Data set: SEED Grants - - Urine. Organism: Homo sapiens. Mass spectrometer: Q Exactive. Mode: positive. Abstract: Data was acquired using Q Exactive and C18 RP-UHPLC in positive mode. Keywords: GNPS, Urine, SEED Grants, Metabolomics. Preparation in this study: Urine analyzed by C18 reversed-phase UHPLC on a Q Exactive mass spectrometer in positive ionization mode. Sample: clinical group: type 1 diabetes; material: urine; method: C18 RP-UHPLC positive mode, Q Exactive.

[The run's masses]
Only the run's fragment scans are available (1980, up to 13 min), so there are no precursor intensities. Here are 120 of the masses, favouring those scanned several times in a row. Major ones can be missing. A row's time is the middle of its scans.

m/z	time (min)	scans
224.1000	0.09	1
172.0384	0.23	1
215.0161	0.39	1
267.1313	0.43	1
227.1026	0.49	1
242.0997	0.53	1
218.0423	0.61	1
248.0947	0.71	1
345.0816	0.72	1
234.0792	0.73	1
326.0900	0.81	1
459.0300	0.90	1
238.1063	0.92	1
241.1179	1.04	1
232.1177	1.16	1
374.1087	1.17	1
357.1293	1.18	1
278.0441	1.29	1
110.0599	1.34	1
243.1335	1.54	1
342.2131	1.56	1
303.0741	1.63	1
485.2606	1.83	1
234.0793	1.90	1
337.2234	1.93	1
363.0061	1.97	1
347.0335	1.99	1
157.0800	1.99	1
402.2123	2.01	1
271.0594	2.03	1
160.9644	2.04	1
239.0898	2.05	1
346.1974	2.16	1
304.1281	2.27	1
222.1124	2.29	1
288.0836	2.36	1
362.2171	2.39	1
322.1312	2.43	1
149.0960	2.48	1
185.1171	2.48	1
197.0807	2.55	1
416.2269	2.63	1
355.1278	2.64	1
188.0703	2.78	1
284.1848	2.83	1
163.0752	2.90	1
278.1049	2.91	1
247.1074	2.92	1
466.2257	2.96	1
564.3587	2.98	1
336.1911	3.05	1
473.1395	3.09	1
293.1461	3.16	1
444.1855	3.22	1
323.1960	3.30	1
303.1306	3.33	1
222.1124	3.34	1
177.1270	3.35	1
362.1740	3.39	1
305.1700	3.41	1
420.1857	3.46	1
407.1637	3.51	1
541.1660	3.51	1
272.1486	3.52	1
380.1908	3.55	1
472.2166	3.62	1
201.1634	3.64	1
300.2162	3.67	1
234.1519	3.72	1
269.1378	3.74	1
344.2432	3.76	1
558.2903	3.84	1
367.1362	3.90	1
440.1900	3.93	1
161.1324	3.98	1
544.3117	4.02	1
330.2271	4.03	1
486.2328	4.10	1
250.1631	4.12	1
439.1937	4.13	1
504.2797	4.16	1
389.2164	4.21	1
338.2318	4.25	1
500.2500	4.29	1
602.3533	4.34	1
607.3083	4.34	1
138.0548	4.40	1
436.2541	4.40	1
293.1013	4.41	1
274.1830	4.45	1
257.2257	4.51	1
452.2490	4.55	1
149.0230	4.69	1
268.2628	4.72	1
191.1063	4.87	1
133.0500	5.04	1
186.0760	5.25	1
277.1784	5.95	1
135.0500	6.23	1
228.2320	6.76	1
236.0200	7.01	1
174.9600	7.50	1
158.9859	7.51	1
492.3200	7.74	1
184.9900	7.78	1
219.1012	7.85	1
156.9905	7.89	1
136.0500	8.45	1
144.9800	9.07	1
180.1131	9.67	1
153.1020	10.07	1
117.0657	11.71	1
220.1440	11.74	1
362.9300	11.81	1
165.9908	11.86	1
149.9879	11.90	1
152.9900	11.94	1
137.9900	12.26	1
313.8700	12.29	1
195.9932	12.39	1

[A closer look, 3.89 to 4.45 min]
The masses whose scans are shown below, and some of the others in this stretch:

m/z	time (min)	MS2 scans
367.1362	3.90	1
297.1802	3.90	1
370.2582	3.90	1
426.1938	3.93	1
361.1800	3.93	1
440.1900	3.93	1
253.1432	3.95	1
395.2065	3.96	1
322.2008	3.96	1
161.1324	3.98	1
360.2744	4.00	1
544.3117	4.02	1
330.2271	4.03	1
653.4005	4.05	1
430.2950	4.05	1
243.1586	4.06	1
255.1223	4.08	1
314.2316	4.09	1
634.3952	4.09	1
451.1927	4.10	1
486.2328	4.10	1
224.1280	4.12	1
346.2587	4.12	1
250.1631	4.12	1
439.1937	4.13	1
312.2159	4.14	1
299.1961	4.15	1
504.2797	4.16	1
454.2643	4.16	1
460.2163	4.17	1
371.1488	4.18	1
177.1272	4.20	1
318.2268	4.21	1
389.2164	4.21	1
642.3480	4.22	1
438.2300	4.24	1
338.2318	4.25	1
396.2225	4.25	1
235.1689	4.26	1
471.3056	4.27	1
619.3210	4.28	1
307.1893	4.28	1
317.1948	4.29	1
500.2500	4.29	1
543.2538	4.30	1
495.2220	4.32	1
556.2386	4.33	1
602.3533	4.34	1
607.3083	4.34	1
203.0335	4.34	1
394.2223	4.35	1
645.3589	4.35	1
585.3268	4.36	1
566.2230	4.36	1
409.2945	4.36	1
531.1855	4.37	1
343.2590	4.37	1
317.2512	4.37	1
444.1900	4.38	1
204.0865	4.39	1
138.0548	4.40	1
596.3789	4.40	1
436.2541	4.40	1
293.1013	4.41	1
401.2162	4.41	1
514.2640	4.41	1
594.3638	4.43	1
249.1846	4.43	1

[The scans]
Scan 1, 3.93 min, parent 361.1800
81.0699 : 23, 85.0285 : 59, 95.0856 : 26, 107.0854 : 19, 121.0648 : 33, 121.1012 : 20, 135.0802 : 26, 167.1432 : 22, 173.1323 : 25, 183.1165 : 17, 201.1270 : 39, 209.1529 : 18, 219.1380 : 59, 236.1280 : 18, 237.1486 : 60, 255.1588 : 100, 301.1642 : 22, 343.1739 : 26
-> Fragments with one fitting formula: 173.1323 C13H17+, 167.1432 C11H19O+, 135.0802 C9H11O+, 121.1012 C9H13+, 121.0648 C8H9O+, 107.0854 C8H11+, 95.0856 C7H11+, 85.0285 C4H5O2+, 81.0699 C6H9+.

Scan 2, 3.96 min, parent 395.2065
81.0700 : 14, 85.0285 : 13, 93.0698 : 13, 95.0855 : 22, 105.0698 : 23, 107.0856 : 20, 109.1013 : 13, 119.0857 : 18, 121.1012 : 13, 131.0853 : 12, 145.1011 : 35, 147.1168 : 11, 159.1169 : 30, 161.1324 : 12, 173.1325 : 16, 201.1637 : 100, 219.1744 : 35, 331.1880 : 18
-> Best ion formula, uncertain: C21H31O7+. Confidence 0.81.
Annotated peaks:
81.0700: C6H9+
85.0285: C4H5O2+
93.0698: C7H9+
95.0855: C7H11+
105.0698: C8H9+
107.0856: C8H11+
109.1013: C8H13+
119.0857: C9H11+
121.1012: C9H13+
131.0853: C10H11+
145.1011: C11H13+
147.1168: C11H15+
159.1169: C12H15+
161.1324: C12H17+
173.1325: C13H17+
201.1637: C15H21+
219.1744: C15H23O+

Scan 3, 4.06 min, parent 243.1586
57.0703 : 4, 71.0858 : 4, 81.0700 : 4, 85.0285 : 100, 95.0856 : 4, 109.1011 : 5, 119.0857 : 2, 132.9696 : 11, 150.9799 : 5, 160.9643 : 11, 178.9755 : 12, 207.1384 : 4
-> C13H23O4+; most likely C13H22O4 as [M+H]+. No structure assigned. Confidence 0.77.
Annotated peaks:
81.0700: C6H9+
85.0285: C4H5O2+
109.1011: C8H13+

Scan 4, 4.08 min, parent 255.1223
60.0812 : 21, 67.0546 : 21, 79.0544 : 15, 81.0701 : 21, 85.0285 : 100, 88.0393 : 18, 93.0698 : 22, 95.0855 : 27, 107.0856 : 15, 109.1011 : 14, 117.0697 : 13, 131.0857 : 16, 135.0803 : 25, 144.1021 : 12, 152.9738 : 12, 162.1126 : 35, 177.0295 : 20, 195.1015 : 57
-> C13H19O5+; most likely C13H18O5 as [M+H]+. No structure assigned. Confidence 0.85.
Annotated peaks:
67.0546: C5H7+
79.0544: C6H7+
81.0701: C6H9+
85.0285: C4H5O2+
93.0698: C7H9+
95.0855: C7H11+
107.0856: C8H11+
109.1011: C8H13+
117.0697: C9H9+
131.0857: C10H11+
135.0803: C9H11O+
195.1015: C11H15O3+ (C2H4O2 lost)

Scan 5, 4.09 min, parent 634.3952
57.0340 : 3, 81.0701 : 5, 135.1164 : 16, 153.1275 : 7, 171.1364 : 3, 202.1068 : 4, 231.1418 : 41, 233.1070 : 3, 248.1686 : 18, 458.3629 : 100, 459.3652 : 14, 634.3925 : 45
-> Mass differences fit C6H8O6 to 458.3629. Fragments with one fitting formula: 153.1275 C10H17O+, 135.1164 C10H15+, 81.0701 C6H9+.

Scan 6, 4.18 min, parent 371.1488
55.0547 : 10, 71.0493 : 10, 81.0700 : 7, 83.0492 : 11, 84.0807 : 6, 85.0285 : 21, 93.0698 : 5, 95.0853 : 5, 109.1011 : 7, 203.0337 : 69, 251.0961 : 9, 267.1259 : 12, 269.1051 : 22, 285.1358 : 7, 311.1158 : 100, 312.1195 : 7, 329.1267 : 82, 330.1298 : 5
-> Fragments with one fitting formula: 109.1011 C8H13+, 95.0853 C7H11+, 93.0698 C7H9+, 85.0285 C4H5O2+, 84.0807 C5H10N+, 83.0492 C5H7O+, 81.0700 C6H9+, 71.0493 C4H7O+, 55.0547 C4H7+.

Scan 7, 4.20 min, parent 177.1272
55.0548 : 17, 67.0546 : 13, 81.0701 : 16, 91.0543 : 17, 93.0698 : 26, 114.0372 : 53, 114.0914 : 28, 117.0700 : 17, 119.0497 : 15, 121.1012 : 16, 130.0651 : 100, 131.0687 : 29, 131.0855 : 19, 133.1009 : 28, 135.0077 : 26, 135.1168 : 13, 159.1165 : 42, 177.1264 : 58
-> Ion formula C12H17O+; adduct and structure open.

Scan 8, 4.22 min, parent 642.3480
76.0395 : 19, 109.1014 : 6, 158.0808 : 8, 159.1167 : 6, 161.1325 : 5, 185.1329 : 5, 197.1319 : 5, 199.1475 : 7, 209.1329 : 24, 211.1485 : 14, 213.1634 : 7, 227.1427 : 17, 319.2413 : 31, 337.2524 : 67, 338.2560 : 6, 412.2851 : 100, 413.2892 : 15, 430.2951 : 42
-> Tentatively CC(CCC(=O)NCC(=O)O)C1CCC2C3C(O)CC4CC(OC5OC(C(=O)O)C(O)C(O)C5O)CCC4(C)C3CC(O)C12C or a related isomer (C32H51NO12, [M+H]+). Confidence 0.52.
Annotated peaks:
76.0395: C2H6NO2+
109.1014: C8H13+
158.0808: C7H12NO3+
159.1167: C12H15+
161.1325: C12H17+
185.1329: C14H17+
197.1319: C15H17+
199.1475: C15H19+
209.1329: C16H17+
211.1485: C16H19+
213.1634: C16H21+
227.1427: C16H19O+
319.2413: C24H31+
337.2524: C24H33O+
412.2851: C26H38NO3+
430.2951: C26H40NO4+
Ranked candidates for C32H51NO12 [M+H]+:
CC(CCC(=O)NCC(=O)O)C1CCC2C3C(O)CC4CC(OC5OC(C(=O)O)C(O)C(O)C5O)CCC4(C)C3CC(O)C12C (19%)
CC(CCC(=O)NCC(=O)O)C1CCC2C3CCC4CC(OC5OC(C(=O)O)C(O)C(O)C5O)CC(O)C4(C)C3CC(O)C12C (4%)
CC(CCC(=O)NCC(=O)O)C1CCC2C3C(O)CC4CC(O)CCC4(C)C3CC(OC3OC(C(=O)O)C(O)C(O)C3O)C12C (in silico) (3%)
none of these (74%)

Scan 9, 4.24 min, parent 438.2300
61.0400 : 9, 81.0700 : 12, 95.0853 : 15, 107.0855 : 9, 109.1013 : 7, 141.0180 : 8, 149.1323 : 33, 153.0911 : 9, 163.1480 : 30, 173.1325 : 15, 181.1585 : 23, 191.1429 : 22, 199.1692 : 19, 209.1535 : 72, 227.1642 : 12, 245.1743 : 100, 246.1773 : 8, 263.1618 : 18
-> Fragments with one fitting formula: 173.1325 C13H17+, 163.1480 C12H19+, 153.0911 C9H13O2+, 149.1323 C11H17+, 109.1013 C8H13+, 107.0855 C8H11+, 95.0853 C7H11+, 81.0700 C6H9+.

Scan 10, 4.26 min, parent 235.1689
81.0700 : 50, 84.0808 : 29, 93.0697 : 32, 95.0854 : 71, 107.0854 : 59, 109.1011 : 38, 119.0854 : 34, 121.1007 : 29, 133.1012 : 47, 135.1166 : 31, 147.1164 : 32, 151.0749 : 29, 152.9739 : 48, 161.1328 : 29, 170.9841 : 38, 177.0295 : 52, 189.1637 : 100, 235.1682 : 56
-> Mass differences fit CH2O2 to 189.1637. Fragments with one fitting formula: 161.1328 C12H17+, 147.1164 C11H15+, 135.1166 C10H15+, 133.1012 C10H13+, 121.1007 C9H13+, 119.0854 C9H11+, 109.1011 C8H13+, 107.0854 C8H11+, 95.0854 C7H11+, 93.0697 C7H9+, 84.0808 C5H10N+, 81.0700 C6H9+. Commonly read as 84.0808 (lysine or pipecolate immonium), though other structures fit.

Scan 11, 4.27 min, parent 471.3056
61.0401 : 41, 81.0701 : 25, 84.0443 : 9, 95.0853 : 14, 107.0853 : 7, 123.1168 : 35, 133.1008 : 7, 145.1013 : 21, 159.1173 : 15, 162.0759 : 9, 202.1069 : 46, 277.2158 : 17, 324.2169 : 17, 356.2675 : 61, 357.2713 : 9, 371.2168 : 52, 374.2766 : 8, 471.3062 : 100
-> Candidate ion formulas, none certain: C24H43N2O7+, score 0.58. Under C24H43N2O7+: assigned product ions: 371.2168 C18H31N2O6+, 324.2169 C18H30NO4+, 277.2158 C18H29O2+, 202.1069 C9H16NO4+, 162.0759 C6H12NO4+, 159.1173 C12H15+, 145.1013 C11H13+, 133.1008 C10H13+, 123.1168 C9H15+, 107.0853 C8H11+, 95.0853 C7H11+, 84.0443 C4H6NO+, 81.0701 C6H9+.

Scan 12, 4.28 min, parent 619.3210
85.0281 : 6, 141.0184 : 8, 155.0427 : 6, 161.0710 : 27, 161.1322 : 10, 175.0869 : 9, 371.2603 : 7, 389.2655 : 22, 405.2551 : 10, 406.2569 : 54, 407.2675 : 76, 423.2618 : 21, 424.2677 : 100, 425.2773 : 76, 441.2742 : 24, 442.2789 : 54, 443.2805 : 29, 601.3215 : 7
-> Fragments with one fitting formula: 161.1322 C12H17+, 141.0184 C6H5O4+, 85.0281 C4H5O2+. Candidate ion formulas, none certain: C32H47N2O10+, score 0.10.

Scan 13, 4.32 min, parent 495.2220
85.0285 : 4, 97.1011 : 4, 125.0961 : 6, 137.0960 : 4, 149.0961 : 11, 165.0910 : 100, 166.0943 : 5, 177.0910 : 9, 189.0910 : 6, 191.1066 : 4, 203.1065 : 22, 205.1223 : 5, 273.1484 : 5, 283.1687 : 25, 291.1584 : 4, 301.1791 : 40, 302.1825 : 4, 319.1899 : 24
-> Ion formula C25H35O10+; adduct and structure open. Confidence 0.94.
Annotated peaks:
85.0285: C4H5O2+
97.1011: C7H13+
125.0961: C8H13O+
137.0960: C9H13O+
149.0961: C10H13O+
165.0910: C10H13O2+
177.0910: C11H13O2+
189.0910: C12H13O2+
191.1066: C12H15O2+
203.1065: C13H15O2+
205.1223: C13H17O2+
273.1484: C17H21O3+
283.1687: C19H23O2+
301.1791: C19H25O3+
319.1899: C19H27O4+

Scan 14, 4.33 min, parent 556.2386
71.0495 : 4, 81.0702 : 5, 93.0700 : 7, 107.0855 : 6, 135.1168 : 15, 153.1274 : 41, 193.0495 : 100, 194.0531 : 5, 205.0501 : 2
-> C26H38NO12+; most likely C26H34O12 as [M+NH4]+. No structure assigned. Confidence 0.99. Likely class: Fatty Acyls.
Annotated peaks:
71.0495: C4H7O+
81.0702: C6H9+
93.0700: C7H9+
107.0855: C8H11+
135.1168: C10H15+
153.1274: C10H17O+
193.0495: C10H9O4+

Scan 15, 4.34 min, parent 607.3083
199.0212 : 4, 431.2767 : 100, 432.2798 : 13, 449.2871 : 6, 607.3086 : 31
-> Putatively Cholic acid glucuronide (C30H48O11, [M+Na]+): OC1CC2CC(OC3OC(C(=O)O)C(O)C(O)C3O)CCC2(C)C2CC(O)C3(C)C(C(C)CCC(=O)O)CCC3C12 Stereochemistry is not determined. (Steroids and steroid derivatives).
Annotated peaks:
199.0212: C6H8NaO6+
431.2767: C24H40NaO5+
449.2871: C24H42NaO6+
607.3086: C30H48NaO11+ (precursor)

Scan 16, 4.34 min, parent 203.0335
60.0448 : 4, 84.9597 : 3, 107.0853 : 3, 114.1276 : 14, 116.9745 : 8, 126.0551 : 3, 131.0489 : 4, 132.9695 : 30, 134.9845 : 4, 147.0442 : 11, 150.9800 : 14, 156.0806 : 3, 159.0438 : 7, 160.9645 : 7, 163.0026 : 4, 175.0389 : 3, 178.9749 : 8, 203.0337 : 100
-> Best ion formula, uncertain: C11H7O4+.

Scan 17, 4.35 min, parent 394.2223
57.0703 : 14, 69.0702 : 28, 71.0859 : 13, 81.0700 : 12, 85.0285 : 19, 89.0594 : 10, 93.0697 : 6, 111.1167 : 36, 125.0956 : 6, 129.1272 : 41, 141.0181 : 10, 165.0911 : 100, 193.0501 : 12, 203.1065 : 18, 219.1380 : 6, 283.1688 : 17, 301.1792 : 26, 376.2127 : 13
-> C21H32NO6+; most likely C21H31NO6 as [M+H]+. No structure assigned. Confidence 0.80.
Annotated peaks:
57.0703: C4H9+
69.0702: C5H9+
71.0859: C5H11+
81.0700: C6H9+
85.0285: C4H5O2+
93.0697: C7H9+
111.1167: C8H15+
125.0956: C8H13O+
129.1272: C8H17O+
141.0181: C6H5O4+
165.0911: C10H13O2+
193.0501: C10H9O4+
203.1065: C13H15O2+
219.1380: C14H19O2+
283.1688: C19H23O2+
301.1792: C19H25O3+ (C2H7NO3 lost)
376.2127: C21H30NO5+ (H2O lost)

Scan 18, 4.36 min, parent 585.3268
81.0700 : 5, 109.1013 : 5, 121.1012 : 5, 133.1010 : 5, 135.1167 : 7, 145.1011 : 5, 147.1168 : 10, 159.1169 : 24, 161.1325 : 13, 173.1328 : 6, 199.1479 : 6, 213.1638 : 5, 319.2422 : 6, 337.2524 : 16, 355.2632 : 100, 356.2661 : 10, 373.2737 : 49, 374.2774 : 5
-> Appears at about the same time as scan 15, and the two masses fit one molecule, C30H48O11, as [M+Na]+ there and [M+H]+ here. That would make the ion C30H49O11+.
Annotated peaks:
81.0700: C6H9+
109.1013: C8H13+
121.1012: C9H13+
133.1010: C10H13+
135.1167: C10H15+
145.1011: C11H13+
147.1168: C11H15+
159.1169: C12H15+
161.1325: C12H17+
173.1328: C13H17+
199.1479: C15H19+
213.1638: C16H21+
319.2422: C24H31+
355.2632: C24H35O2+
373.2737: C24H37O3+
Ranked candidates for C30H48O11 [M+H]+:
hyocholate 6-O-(beta-glucuronate), CC(CCC(=O)O)C1CCC2C3C(O)C(OC4OC(C(=O)O)C(O)C(O)C4O)C4CC(O)CCC4(C)C3CCC12C (8%)
CC(CCC(=O)O)C1CCC2C3C(OC4OC(C(=O)O)C(O)C(O)C4O)C(O)C4CC(O)CCC4(C)C3CCC12C (6%)
none of these (86%)

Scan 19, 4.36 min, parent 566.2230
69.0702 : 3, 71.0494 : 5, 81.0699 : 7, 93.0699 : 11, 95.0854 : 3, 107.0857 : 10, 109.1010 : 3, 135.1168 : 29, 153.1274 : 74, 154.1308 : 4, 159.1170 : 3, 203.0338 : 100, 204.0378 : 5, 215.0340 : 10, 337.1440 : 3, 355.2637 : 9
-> C27H36NO12+; most likely C27H32O12 as [M+NH4]+. No structure assigned. Confidence 1.00. Likely class: Fatty Acyls.
Annotated peaks:
71.0494: C4H7O+
81.0699: C6H9+
93.0699: C7H9+
107.0857: C8H11+
135.1168: C10H15+
153.1274: C10H17O+
203.0338: C11H7O4+
215.0340: C12H7O4+

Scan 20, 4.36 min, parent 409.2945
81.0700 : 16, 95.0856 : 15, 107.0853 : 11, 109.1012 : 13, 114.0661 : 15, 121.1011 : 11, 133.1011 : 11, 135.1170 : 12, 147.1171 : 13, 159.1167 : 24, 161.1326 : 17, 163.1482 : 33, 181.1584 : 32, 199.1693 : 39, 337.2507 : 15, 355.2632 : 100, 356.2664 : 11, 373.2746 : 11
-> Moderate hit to Muricholic acid, CC(CCC(=O)O)C1CCC2C3C(O)C(O)C4CC(O)CCC4(C)C3CCC12C; C24H40O5 as [M+H]+. The formula is firmer than the structure. Could also be cholic acid (CC(CCC(=O)O)C1CCC2C3C(O)CC4CC(O)CCC4(C)C3CC(O)C12C).
Annotated peaks:
81.0700: C6H9+
95.0856: C7H11+
107.0853: C8H11+
109.1012: C8H13+
121.1011: C9H13+
133.1011: C10H13+
135.1170: C10H15+
147.1171: C11H15+
159.1167: C12H15+
161.1326: C12H17+
355.2632: C24H35O2+ (3 H2O lost)
373.2746: C24H37O3+ (2 H2O lost)

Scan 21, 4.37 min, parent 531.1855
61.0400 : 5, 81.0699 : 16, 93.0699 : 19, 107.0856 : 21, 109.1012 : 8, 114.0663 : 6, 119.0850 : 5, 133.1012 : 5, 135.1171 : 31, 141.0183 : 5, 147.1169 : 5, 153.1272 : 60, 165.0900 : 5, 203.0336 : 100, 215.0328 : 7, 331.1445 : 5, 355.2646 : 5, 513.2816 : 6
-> Comes out with scan 19, and the two masses fit one molecule, C27H32O12, as [M+NH4]+ there and [M+H-H2O]+ here. So this ion is probably C27H31O11+.
Annotated peaks:
81.0699: C6H9+
93.0699: C7H9+
107.0856: C8H11+
109.1012: C8H13+
119.0850: C9H11+
133.1012: C10H13+
135.1171: C10H15+
141.0183: C6H5O4+
147.1169: C11H15+
153.1272: C10H17O+
165.0900: C10H13O2+
203.0336: C11H7O4+
215.0328: C12H7O4+

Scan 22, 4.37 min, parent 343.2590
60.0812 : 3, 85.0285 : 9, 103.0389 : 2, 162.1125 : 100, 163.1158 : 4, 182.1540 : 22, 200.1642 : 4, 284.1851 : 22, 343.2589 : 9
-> Best ion formula, uncertain: C18H35N2O4+. Confidence 0.51.
Annotated peaks:
85.0285: C4H5O2+
162.1125: C7H16NO3+
182.1540: C11H20NO+
200.1642: C11H22NO2+
284.1851: C15H26NO4+ (C3H9N lost)
343.2589: C18H35N2O4+ (precursor)

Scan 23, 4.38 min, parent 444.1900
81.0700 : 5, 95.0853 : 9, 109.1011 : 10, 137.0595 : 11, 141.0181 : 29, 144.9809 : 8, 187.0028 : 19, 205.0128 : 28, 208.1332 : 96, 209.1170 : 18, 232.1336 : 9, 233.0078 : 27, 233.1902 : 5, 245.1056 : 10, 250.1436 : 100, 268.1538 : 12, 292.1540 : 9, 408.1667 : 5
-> Fragments with one fitting formula: 141.0181 C6H5O4+, 109.1011 C8H13+, 95.0853 C7H11+, 81.0700 C6H9+.

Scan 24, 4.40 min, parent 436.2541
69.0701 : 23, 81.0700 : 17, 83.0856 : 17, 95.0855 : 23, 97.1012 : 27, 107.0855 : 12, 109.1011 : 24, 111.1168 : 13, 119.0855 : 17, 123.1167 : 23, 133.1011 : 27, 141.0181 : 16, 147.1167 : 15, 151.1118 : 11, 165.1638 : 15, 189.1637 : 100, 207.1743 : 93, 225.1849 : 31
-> C20H38NO9+; most likely C20H34O9 as [M+NH4]+. No structure assigned. Confidence 0.95.
Annotated peaks:
69.0701: C5H9+
81.0700: C6H9+
83.0856: C6H11+
95.0855: C7H11+
97.1012: C7H13+
107.0855: C8H11+
109.1011: C8H13+
111.1168: C8H15+
119.0855: C9H11+
123.1167: C9H15+
133.1011: C10H13+
141.0181: C6H5O4+
147.1167: C11H15+
151.1118: C10H15O+
165.1638: C12H21+
189.1637: C14H21+
207.1743: C14H23O+
225.1849: C14H25O2+

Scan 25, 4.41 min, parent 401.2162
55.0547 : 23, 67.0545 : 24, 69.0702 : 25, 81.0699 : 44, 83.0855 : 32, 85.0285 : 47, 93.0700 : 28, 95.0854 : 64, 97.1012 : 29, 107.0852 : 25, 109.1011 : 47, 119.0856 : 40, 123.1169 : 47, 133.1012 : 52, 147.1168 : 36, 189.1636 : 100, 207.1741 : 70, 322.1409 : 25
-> Comes out with scan 24, and together they fit one molecule, C20H34O9, as [M+NH4]+ there and [M+H-H2O]+ here. So this ion is probably C20H33O8+.
Annotated peaks:
55.0547: C4H7+
67.0545: C5H7+
69.0702: C5H9+
81.0699: C6H9+
83.0855: C6H11+
85.0285: C4H5O2+
93.0700: C7H9+
95.0854: C7H11+
97.1012: C7H13+
107.0852: C8H11+
109.1011: C8H13+
119.0856: C9H11+
123.1169: C9H15+
133.1012: C10H13+
147.1168: C11H15+
189.1636: C14H21+
207.1741: C14H23O+
322.1409: C17H22O6+•

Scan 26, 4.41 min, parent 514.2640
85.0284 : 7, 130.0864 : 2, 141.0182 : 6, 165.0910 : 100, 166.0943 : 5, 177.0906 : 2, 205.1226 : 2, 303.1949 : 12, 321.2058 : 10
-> C25H40NO10+; most likely C25H36O10 as [M+NH4]+. No structure assigned. Confidence 0.99. Likely class: Organooxygen compounds.
Annotated peaks:
85.0284: C4H5O2+
141.0182: C6H5O4+
165.0910: C10H13O2+
303.1949: C19H27O3+
321.2058: C19H29O4+
Ranked candidates for C25H36O10 [M+NH4]+:
alpha-CMBHC glucuronide, Cc1c(C)c2c(c(C)c1OC1OC(C(=O)O)C(O)C(O)C1O)CCC(C)(CCCC(C)C(=O)O)O2 (32%)
Cc1c(C)c2c(c(C)c1O)CCC(C)(CCCC(C)C(=O)OC1OC(C(=O)O)C(O)C(O)C1O)O2 (in silico) (4%)
none of these (64%)

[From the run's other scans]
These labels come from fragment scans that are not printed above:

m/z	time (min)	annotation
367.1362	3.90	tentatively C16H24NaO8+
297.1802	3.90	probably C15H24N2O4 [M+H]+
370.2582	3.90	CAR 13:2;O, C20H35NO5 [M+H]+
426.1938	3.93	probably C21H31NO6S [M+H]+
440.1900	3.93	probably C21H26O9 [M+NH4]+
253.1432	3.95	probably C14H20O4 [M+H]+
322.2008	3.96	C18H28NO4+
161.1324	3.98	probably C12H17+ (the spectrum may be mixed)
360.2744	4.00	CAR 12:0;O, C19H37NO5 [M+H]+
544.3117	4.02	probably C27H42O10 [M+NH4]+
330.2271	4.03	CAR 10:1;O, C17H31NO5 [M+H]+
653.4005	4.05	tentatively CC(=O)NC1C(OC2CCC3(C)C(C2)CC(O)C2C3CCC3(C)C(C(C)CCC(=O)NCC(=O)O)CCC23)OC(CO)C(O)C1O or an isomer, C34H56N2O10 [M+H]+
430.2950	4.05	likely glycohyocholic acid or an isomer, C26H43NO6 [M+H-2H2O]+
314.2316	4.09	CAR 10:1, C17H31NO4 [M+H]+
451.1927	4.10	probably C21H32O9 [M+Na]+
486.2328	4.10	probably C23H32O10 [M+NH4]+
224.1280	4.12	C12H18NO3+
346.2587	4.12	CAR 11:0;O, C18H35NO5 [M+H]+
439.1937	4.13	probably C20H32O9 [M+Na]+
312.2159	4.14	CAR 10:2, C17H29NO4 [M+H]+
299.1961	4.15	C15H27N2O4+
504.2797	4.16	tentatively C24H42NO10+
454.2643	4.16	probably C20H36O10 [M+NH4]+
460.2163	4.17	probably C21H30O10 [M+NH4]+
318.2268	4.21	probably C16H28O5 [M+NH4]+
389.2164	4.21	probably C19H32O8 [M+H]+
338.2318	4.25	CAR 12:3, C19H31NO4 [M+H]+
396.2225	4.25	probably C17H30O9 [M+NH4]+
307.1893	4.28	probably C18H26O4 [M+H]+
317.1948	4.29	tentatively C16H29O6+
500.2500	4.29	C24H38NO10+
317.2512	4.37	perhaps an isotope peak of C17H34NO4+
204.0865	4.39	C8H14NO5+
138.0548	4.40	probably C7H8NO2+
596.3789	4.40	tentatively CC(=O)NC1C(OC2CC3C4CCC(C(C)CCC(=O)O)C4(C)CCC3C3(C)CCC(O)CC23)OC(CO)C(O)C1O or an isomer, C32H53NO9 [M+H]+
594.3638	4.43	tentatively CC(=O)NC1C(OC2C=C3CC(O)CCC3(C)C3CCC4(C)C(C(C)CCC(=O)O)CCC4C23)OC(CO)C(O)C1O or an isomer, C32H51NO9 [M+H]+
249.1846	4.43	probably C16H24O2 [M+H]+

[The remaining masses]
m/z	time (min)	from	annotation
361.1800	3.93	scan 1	unassigned
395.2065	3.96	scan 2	tentatively C21H31O7+
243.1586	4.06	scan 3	probably C13H22O4 [M+H]+
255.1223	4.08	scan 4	probably C13H18O5 [M+H]+
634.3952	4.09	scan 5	unassigned
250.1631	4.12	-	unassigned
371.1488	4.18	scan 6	unassigned
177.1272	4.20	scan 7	probably C12H17O+
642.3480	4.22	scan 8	tentatively CC(CCC(=O)NCC(=O)O)C1CCC2C3C(O)CC4CC(OC5OC(C(=O)O)C(O)C(O)C5O)CCC4(C)C3CC(O)C12C or an isomer, C32H51NO12 [M+H]+
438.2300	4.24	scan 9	unassigned
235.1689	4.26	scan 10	unassigned
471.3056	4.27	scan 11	unassigned
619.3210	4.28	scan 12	unassigned
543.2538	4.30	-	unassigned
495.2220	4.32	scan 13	C25H35O10+
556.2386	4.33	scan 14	probably C26H34O12 [M+NH4]+
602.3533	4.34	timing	probably [M+NH4]+ of the molecule that gives 607.3083 (putatively Cholic acid glucuronide or an isomer)
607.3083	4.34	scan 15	putatively Cholic acid glucuronide or an isomer, C30H48O11 [M+Na]+
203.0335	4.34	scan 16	tentatively C11H7O4+
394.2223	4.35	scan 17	probably C21H31NO6 [M+H]+
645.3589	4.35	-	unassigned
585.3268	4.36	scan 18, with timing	probably [M+H]+ of the molecule that gives 607.3083 (putatively Cholic acid glucuronide or an isomer)
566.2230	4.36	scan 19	probably C27H32O12 [M+NH4]+
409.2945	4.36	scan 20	tentatively Muricholic acid or an isomer, C24H40O5 [M+H]+
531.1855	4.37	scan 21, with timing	probably [M+H-H2O]+ of the molecule that gives 566.2230 (C27H32O12)
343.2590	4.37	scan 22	tentatively C18H35N2O4+
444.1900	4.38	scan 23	unassigned
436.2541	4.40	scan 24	probably C20H34O9 [M+NH4]+
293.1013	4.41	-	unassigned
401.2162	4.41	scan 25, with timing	probably [M+H-H2O]+ of the molecule that gives 436.2541 (C20H34O9)
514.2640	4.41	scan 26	probably C25H36O10 [M+NH4]+

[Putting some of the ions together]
- At 4.34 min, 3 masses probably come from one molecule, putatively Cholic acid glucuronide or an isomer (C30H48O11): 607.3083 [M+Na]+, 585.3268 [M+H]+ and 602.3533 [M+NH4]+.
- At 4.36 min, 2 masses probably come from one molecule, C27H32O12: 566.2230 [M+NH4]+ and 531.1855 [M+H-H2O]+.
- At 4.40 min, 2 masses probably come from one molecule, C20H34O9: 436.2541 [M+NH4]+ and 401.2162 [M+H-H2O]+.